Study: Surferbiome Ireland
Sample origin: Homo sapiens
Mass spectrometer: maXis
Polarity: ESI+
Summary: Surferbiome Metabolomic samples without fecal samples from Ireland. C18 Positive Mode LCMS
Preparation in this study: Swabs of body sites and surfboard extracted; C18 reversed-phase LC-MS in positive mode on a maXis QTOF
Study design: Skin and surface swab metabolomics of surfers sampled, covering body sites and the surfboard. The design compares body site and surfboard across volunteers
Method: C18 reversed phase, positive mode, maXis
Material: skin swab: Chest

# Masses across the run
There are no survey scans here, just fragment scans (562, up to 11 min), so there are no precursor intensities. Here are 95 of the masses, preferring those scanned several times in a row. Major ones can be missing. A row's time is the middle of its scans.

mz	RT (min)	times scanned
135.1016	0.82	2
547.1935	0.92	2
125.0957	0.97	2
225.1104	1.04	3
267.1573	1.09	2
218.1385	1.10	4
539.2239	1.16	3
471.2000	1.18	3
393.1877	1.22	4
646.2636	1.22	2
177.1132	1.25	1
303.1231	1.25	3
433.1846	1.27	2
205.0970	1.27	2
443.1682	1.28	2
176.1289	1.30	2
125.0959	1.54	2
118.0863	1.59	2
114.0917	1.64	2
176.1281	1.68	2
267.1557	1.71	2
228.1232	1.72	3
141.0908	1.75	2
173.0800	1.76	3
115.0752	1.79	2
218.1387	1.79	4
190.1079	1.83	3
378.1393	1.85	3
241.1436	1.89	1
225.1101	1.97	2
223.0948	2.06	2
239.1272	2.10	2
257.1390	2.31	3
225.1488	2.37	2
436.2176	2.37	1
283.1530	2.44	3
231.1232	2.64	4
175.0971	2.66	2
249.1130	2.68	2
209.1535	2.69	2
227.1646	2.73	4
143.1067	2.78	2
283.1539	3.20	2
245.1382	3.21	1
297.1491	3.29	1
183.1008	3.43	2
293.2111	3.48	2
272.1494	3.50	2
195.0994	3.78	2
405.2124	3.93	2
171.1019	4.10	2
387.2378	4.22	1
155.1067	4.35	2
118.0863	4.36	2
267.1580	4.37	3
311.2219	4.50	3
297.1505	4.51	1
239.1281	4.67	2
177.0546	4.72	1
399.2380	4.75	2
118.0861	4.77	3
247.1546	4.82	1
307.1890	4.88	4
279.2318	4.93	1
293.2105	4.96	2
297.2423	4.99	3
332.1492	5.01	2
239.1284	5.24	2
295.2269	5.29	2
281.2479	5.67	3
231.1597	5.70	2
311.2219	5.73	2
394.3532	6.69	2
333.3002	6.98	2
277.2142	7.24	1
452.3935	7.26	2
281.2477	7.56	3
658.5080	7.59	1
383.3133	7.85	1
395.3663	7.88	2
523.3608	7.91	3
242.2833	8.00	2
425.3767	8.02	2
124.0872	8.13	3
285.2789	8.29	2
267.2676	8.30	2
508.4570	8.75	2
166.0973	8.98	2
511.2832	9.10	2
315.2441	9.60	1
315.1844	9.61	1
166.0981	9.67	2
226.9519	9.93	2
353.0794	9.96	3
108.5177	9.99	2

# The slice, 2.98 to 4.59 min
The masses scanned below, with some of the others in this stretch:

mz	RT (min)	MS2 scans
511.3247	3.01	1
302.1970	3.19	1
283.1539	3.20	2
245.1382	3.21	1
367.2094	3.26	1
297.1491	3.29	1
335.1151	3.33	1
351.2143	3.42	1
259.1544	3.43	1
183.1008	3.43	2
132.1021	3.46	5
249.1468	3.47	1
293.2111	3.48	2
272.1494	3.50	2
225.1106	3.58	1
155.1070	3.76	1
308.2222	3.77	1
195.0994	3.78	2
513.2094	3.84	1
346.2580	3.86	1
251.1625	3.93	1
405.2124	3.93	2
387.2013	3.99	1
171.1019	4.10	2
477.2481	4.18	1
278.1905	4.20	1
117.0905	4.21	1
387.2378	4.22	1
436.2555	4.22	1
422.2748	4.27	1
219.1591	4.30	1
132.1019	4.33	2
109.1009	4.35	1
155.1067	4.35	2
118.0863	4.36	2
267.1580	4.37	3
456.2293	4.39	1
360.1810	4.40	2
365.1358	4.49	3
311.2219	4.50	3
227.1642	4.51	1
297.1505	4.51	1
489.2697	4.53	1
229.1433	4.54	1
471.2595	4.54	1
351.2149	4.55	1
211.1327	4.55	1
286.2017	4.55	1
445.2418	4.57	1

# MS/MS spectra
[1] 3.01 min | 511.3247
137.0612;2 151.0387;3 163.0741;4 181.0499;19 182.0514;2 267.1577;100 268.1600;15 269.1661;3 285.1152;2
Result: Ion formula C26H48NaO8+; adduct and structure open.
Annotated peaks: 181.0499 = C9H9O4+

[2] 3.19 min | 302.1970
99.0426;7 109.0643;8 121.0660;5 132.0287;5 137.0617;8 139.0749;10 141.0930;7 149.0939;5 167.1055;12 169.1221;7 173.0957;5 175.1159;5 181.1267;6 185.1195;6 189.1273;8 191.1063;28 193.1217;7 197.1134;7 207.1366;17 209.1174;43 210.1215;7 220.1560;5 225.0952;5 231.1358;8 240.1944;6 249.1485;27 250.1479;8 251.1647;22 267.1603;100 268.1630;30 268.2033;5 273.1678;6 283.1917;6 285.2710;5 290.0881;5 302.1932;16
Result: C15H28NO5+; most likely C15H24O5 as [M+NH4]+. No structure assigned.
Annotated peaks: 109.0643 = C7H9O+; 139.0749 = C8H11O2+; 169.1221 = C10H17O2+; 173.0957 = C12H13O+; 189.1273 = C13H17O+; 191.1063 = C12H15O2+; 193.1217 = C12H17O2+; 209.1174 = C12H17O3+; 240.1944 = C14H26NO2+ (CH2O3 lost); 249.1485 = C15H21O3+ (2 H2O + NH3 lost); 267.1603 = C15H23O4+ (H2O + NH3 lost); 302.1932 = C15H28NO5+ precursor

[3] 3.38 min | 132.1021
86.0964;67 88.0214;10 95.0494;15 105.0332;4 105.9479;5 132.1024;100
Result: C6H14NO2+; most likely C6H13NO2 as [M+H]+. No structure assigned. Likely class: Carboxylic acids and derivatives.
Annotated peaks: 86.0964 = C5H12N+ (CH2O2 lost); 132.1024 = C6H14NO2+ precursor
Chance of each structure for C6H13NO2 [M+H]+: Isoleucine, CCC(C)C(N)C(=O)O: 0.26; Leucine, CC(C)CC(N)C(=O)O: 0.04; other: 0.70

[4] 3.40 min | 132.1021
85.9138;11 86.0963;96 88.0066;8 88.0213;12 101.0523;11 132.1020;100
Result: C6H14NO2+; most likely C6H13NO2 as [M+H]+. No structure assigned. Likely class: Carboxylic acids and derivatives.
Annotated peaks: 86.0963 = C5H12N+ (CH2O2 lost); 132.1020 = C6H14NO2+ precursor
Chance of each structure for C6H13NO2 [M+H]+: Isoleucine, CCC(C)C(N)C(=O)O: 0.26; Leucine, CC(C)CC(N)C(=O)O: 0.04; other: 0.70

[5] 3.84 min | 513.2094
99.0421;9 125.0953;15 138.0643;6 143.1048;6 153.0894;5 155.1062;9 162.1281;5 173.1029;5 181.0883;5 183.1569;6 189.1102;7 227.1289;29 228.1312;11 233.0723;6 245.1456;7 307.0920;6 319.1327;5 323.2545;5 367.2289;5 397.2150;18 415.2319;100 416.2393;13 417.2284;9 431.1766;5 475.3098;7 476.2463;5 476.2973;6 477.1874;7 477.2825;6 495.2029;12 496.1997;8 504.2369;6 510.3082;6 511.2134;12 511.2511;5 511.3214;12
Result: Neutral losses: H3PO4 to 415.2319. By mass alone: 173.1029 C6H13N4O2+, 162.1281 C11H16N+.

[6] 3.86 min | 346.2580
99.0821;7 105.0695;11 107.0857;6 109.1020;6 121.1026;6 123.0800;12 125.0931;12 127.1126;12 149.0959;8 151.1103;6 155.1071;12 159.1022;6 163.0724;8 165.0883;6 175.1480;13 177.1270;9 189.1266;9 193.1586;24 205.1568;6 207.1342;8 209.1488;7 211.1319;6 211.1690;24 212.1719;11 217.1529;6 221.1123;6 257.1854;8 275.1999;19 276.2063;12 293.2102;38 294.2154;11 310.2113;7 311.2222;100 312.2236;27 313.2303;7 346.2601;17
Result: C18H36NO5+; most likely C18H32O5 as [M+NH4]+. No structure assigned.
Annotated peaks: 105.0695 = C8H9+; 107.0857 = C8H11+; 109.1020 = C8H13+; 123.0800 = C8H11O+; 127.1126 = C8H15O+; 149.0959 = C10H13O+; 155.1071 = C9H15O2+; 159.1022 = C8H15O3+; 175.1480 = C13H19+; 177.1270 = C12H17O+; 189.1266 = C13H17O+; 211.1690 = C13H23O2+; 275.1999 = C18H27O2+; 293.2102 = C18H29O3+ (2 H2O + NH3 lost); 311.2222 = C18H31O4+ (H2O + NH3 lost); 346.2601 = C18H36NO5+ precursor

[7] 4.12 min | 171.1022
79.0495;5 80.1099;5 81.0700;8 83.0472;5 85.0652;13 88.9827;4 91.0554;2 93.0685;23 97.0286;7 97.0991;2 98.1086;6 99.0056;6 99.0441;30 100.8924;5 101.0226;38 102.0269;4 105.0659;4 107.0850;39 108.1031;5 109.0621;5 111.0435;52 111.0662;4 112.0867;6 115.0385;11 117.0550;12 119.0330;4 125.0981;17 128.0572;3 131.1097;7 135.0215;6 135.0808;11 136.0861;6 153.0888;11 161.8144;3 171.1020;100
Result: Ion formula C9H15O3+; adduct and structure open.
Annotated peaks: 81.0700 = C6H9+ (C3H6O3 lost); 85.0652 = C5H9O+ (C4H6O2 lost); 97.0286 = C5H5O2+ (C4H10O lost); 99.0441 = C5H7O2+ (C4H8O lost); 101.0226 = C4H5O3+ (C5H10 lost); 107.0850 = C8H11+ (CH2O2 + H2O lost); 111.0435 = C6H7O2+ (C3H8O lost); 115.0385 = C5H7O3+ (C4H8 lost); 117.0550 = C5H9O3+ (C4H6 lost); 135.0808 = C9H11O+ (2 H2O lost); 171.1020 = C9H15O3+ precursor

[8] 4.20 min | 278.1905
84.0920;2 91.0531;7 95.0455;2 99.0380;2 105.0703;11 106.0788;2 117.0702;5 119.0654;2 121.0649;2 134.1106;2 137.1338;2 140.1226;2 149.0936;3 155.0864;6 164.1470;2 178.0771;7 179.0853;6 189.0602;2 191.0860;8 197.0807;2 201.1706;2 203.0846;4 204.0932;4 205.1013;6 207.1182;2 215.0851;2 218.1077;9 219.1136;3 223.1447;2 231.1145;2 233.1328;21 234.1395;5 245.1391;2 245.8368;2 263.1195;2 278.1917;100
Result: Ion formula C20H24N+; adduct and structure open. Likely class: Dibenzocycloheptenes.
Annotated peaks: 105.0703 = C8H9+; 117.0702 = C9H9+; 155.0864 = C12H11+; 178.0771 = C14H10+•; 179.0853 = C14H11+ (C6H13N lost); 191.0860 = C15H11+ (C5H13N lost); 204.0932 = C16H12+•; 205.1013 = C16H13+ (C4H11N lost); 218.1077 = C17H14+•; 233.1328 = C18H17+ (C2H7N lost); 234.1395 = C18H18+•; 278.1917 = C20H24N+ precursor

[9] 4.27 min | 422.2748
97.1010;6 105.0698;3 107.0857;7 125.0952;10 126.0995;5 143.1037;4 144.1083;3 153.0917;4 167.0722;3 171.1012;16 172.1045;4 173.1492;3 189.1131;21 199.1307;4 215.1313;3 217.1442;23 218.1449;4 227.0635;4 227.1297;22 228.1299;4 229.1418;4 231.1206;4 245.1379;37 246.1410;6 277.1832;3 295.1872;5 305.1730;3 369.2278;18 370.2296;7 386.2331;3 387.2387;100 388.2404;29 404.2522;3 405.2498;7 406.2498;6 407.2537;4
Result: Ion formula C20H40NO8+; adduct and structure open. Likely class: Fatty Acyls.
Annotated peaks: 97.1010 = C7H13+; 107.0857 = C8H11+; 125.0952 = C8H13O+; 153.0917 = C9H13O2+; 171.1012 = C9H15O3+; 189.1131 = C9H17O4+; 217.1442 = C11H21O4+; 227.1297 = C15H17NO+•; 245.1379 = C12H21O5+; 369.2278 = C20H33O6+ (2 H2O + NH3 lost); 387.2387 = C20H35O7+ (H2O + NH3 lost); 405.2498 = C20H37O8+ (NH3 lost)

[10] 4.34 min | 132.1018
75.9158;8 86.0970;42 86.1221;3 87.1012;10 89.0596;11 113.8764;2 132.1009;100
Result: C6H14NO2+; most likely C6H13NO2 as [M+H]+. No structure assigned. Likely class: Carboxylic acids and derivatives.
Annotated peaks: 86.0970 = C5H12N+ (CH2O2 lost); 89.0596 = C4H9O2+ (C2H5N lost); 132.1009 = C6H14NO2+ precursor
Chance of each structure for C6H13NO2 [M+H]+: Leucine, CC(C)CC(N)C(=O)O: 0.26; Isoleucine, CCC(C)C(N)C(=O)O: 0.03; other: 0.71

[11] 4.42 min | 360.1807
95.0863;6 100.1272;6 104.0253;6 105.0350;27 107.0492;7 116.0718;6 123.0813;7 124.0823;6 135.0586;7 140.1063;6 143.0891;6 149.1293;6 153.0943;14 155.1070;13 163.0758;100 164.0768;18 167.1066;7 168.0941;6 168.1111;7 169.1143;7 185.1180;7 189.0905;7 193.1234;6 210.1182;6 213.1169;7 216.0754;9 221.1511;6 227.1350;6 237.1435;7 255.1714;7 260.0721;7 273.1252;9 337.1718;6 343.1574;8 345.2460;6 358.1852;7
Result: Best ion formula, uncertain: C20H26NO5+.
Annotated peaks: 95.0863 = C7H11+; 107.0492 = C7H7O+; 123.0813 = C8H11O+; 140.1063 = C8H14NO+; 155.1070 = C9H15O2+; 163.0758 = C10H11O2+; 167.1066 = C10H15O2+; 185.1180 = C10H17O3+; 189.0905 = C12H13O2+; 193.1234 = C12H17O2+

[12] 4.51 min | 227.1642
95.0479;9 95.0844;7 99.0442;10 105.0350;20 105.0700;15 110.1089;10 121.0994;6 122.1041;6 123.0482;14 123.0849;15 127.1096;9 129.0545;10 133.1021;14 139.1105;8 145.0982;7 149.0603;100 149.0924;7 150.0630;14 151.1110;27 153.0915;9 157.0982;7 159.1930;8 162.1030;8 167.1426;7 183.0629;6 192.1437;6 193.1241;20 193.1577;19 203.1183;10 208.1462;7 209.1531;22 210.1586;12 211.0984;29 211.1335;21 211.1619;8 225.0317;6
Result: Best ion formula, uncertain: C13H23O3+. Much of the strong signal is not assigned to this ion.

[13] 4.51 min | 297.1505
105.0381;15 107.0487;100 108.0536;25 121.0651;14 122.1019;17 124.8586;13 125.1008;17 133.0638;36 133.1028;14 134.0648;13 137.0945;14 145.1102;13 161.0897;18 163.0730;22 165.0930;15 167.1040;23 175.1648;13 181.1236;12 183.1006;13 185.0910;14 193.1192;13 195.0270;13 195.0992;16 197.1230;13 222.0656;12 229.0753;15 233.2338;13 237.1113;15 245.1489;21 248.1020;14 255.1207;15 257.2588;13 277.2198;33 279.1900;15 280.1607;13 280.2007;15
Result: Ion formula C19H21O3+; adduct and structure open. This scan alone may not settle the call. Much of the strong signal is not assigned to this ion.

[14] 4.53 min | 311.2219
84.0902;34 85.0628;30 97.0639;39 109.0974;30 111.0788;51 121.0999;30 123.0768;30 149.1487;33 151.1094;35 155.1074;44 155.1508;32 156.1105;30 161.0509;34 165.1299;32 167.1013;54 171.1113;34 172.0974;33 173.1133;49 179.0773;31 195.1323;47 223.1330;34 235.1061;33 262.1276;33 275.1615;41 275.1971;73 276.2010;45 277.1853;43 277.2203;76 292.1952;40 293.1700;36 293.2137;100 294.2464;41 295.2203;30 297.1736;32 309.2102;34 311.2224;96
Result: C18H31O4+; most likely C18H30O4 as [M+H]+. No structure assigned. Much of the strong signal is not assigned to this ion.

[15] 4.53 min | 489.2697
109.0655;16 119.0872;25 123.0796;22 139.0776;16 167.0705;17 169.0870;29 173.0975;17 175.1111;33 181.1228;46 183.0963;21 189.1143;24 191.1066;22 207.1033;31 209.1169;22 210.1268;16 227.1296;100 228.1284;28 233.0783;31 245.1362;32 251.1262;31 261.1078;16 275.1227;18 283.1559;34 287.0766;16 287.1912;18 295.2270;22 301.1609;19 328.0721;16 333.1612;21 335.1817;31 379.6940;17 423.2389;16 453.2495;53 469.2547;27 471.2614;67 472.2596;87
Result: Best ion formula, uncertain: C24H41O10+. This scan alone may not settle the call.

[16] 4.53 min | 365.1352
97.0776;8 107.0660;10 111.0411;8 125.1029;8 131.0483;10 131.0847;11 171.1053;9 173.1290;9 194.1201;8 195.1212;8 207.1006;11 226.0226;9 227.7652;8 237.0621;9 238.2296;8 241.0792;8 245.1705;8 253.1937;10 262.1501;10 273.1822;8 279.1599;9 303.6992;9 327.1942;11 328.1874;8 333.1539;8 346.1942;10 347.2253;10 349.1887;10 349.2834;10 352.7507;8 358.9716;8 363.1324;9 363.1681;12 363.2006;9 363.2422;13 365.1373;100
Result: Best ion formula, uncertain: C20H22NaO5+. This ion alone may not settle the call.

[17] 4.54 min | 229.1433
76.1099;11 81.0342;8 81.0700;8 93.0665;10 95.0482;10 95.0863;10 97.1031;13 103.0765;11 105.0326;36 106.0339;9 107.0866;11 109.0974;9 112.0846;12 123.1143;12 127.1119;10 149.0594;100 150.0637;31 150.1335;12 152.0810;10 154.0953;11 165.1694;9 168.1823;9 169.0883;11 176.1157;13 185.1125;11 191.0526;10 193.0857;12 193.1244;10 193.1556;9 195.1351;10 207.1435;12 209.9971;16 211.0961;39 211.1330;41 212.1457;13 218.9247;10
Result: Best ion formula, uncertain: C12H21O4+.

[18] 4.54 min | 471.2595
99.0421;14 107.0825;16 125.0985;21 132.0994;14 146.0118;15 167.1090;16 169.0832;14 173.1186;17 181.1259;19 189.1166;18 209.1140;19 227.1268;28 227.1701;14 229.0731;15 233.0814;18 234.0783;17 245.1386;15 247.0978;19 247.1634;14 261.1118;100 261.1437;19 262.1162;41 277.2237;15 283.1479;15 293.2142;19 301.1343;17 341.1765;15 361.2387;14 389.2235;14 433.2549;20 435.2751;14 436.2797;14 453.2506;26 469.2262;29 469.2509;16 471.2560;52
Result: Best ion formula, uncertain: C24H39O9+. This ion alone may not settle the call. Much of the strong signal is not assigned to this ion.

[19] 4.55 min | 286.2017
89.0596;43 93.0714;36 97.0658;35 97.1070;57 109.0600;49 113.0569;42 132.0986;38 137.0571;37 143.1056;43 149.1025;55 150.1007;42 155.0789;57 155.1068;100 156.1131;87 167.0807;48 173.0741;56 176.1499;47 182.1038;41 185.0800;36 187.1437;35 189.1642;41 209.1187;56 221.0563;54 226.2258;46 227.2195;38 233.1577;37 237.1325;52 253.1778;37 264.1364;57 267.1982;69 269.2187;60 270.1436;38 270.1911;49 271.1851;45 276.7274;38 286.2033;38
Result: Ion formula C15H28NO4+; adduct and structure open. Much of the strong signal is not assigned to this ion.

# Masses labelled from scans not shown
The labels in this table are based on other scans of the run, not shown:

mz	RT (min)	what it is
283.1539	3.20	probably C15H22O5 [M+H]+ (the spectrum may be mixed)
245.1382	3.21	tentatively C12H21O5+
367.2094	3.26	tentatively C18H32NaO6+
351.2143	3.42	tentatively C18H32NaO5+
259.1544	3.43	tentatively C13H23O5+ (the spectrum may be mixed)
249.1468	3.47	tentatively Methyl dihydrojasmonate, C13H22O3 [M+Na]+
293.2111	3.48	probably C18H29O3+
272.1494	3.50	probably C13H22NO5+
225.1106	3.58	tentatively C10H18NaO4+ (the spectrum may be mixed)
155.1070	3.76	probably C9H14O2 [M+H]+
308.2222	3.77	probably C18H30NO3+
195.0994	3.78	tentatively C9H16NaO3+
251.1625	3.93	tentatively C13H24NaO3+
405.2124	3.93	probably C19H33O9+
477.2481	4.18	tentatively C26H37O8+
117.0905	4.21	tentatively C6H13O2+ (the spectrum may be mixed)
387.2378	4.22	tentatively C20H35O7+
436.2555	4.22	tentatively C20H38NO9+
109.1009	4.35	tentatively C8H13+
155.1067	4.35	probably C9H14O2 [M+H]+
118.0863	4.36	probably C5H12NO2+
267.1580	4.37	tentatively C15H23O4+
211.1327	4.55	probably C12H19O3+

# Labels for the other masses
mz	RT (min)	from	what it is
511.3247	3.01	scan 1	C26H48NaO8+
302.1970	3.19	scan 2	probably C15H24O5 [M+NH4]+
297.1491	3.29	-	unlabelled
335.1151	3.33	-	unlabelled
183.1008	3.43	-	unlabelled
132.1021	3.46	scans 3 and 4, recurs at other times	probably C6H13NO2 [M+H]+ (perhaps background, or a peak's tail)
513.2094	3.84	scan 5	unlabelled
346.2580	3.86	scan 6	probably C18H32O5 [M+NH4]+
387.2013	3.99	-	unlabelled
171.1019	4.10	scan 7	C9H15O3+
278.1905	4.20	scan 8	C20H24N+
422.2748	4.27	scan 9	C20H40NO8+
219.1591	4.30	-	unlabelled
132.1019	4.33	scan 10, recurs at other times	probably C6H13NO2 [M+H]+ (perhaps background, or a peak's tail)
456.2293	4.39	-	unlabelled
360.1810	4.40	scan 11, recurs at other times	tentatively C20H26NO5+ (perhaps background, or a peak's tail)
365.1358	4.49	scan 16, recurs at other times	tentatively C20H22NaO5+ (perhaps background, or a peak's tail)
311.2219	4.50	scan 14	probably C18H30O4 [M+H]+ (the spectrum may be mixed)
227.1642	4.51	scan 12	tentatively C13H23O3+ (the spectrum may be mixed)
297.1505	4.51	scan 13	probably C19H21O3+ (the spectrum may be mixed)
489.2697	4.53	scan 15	tentatively C24H41O10+
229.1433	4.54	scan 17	tentatively C12H21O4+
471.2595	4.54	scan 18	tentatively C24H39O9+ (the spectrum may be mixed)
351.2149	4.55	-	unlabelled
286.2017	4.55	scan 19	probably C15H28NO4+ (the spectrum may be mixed)
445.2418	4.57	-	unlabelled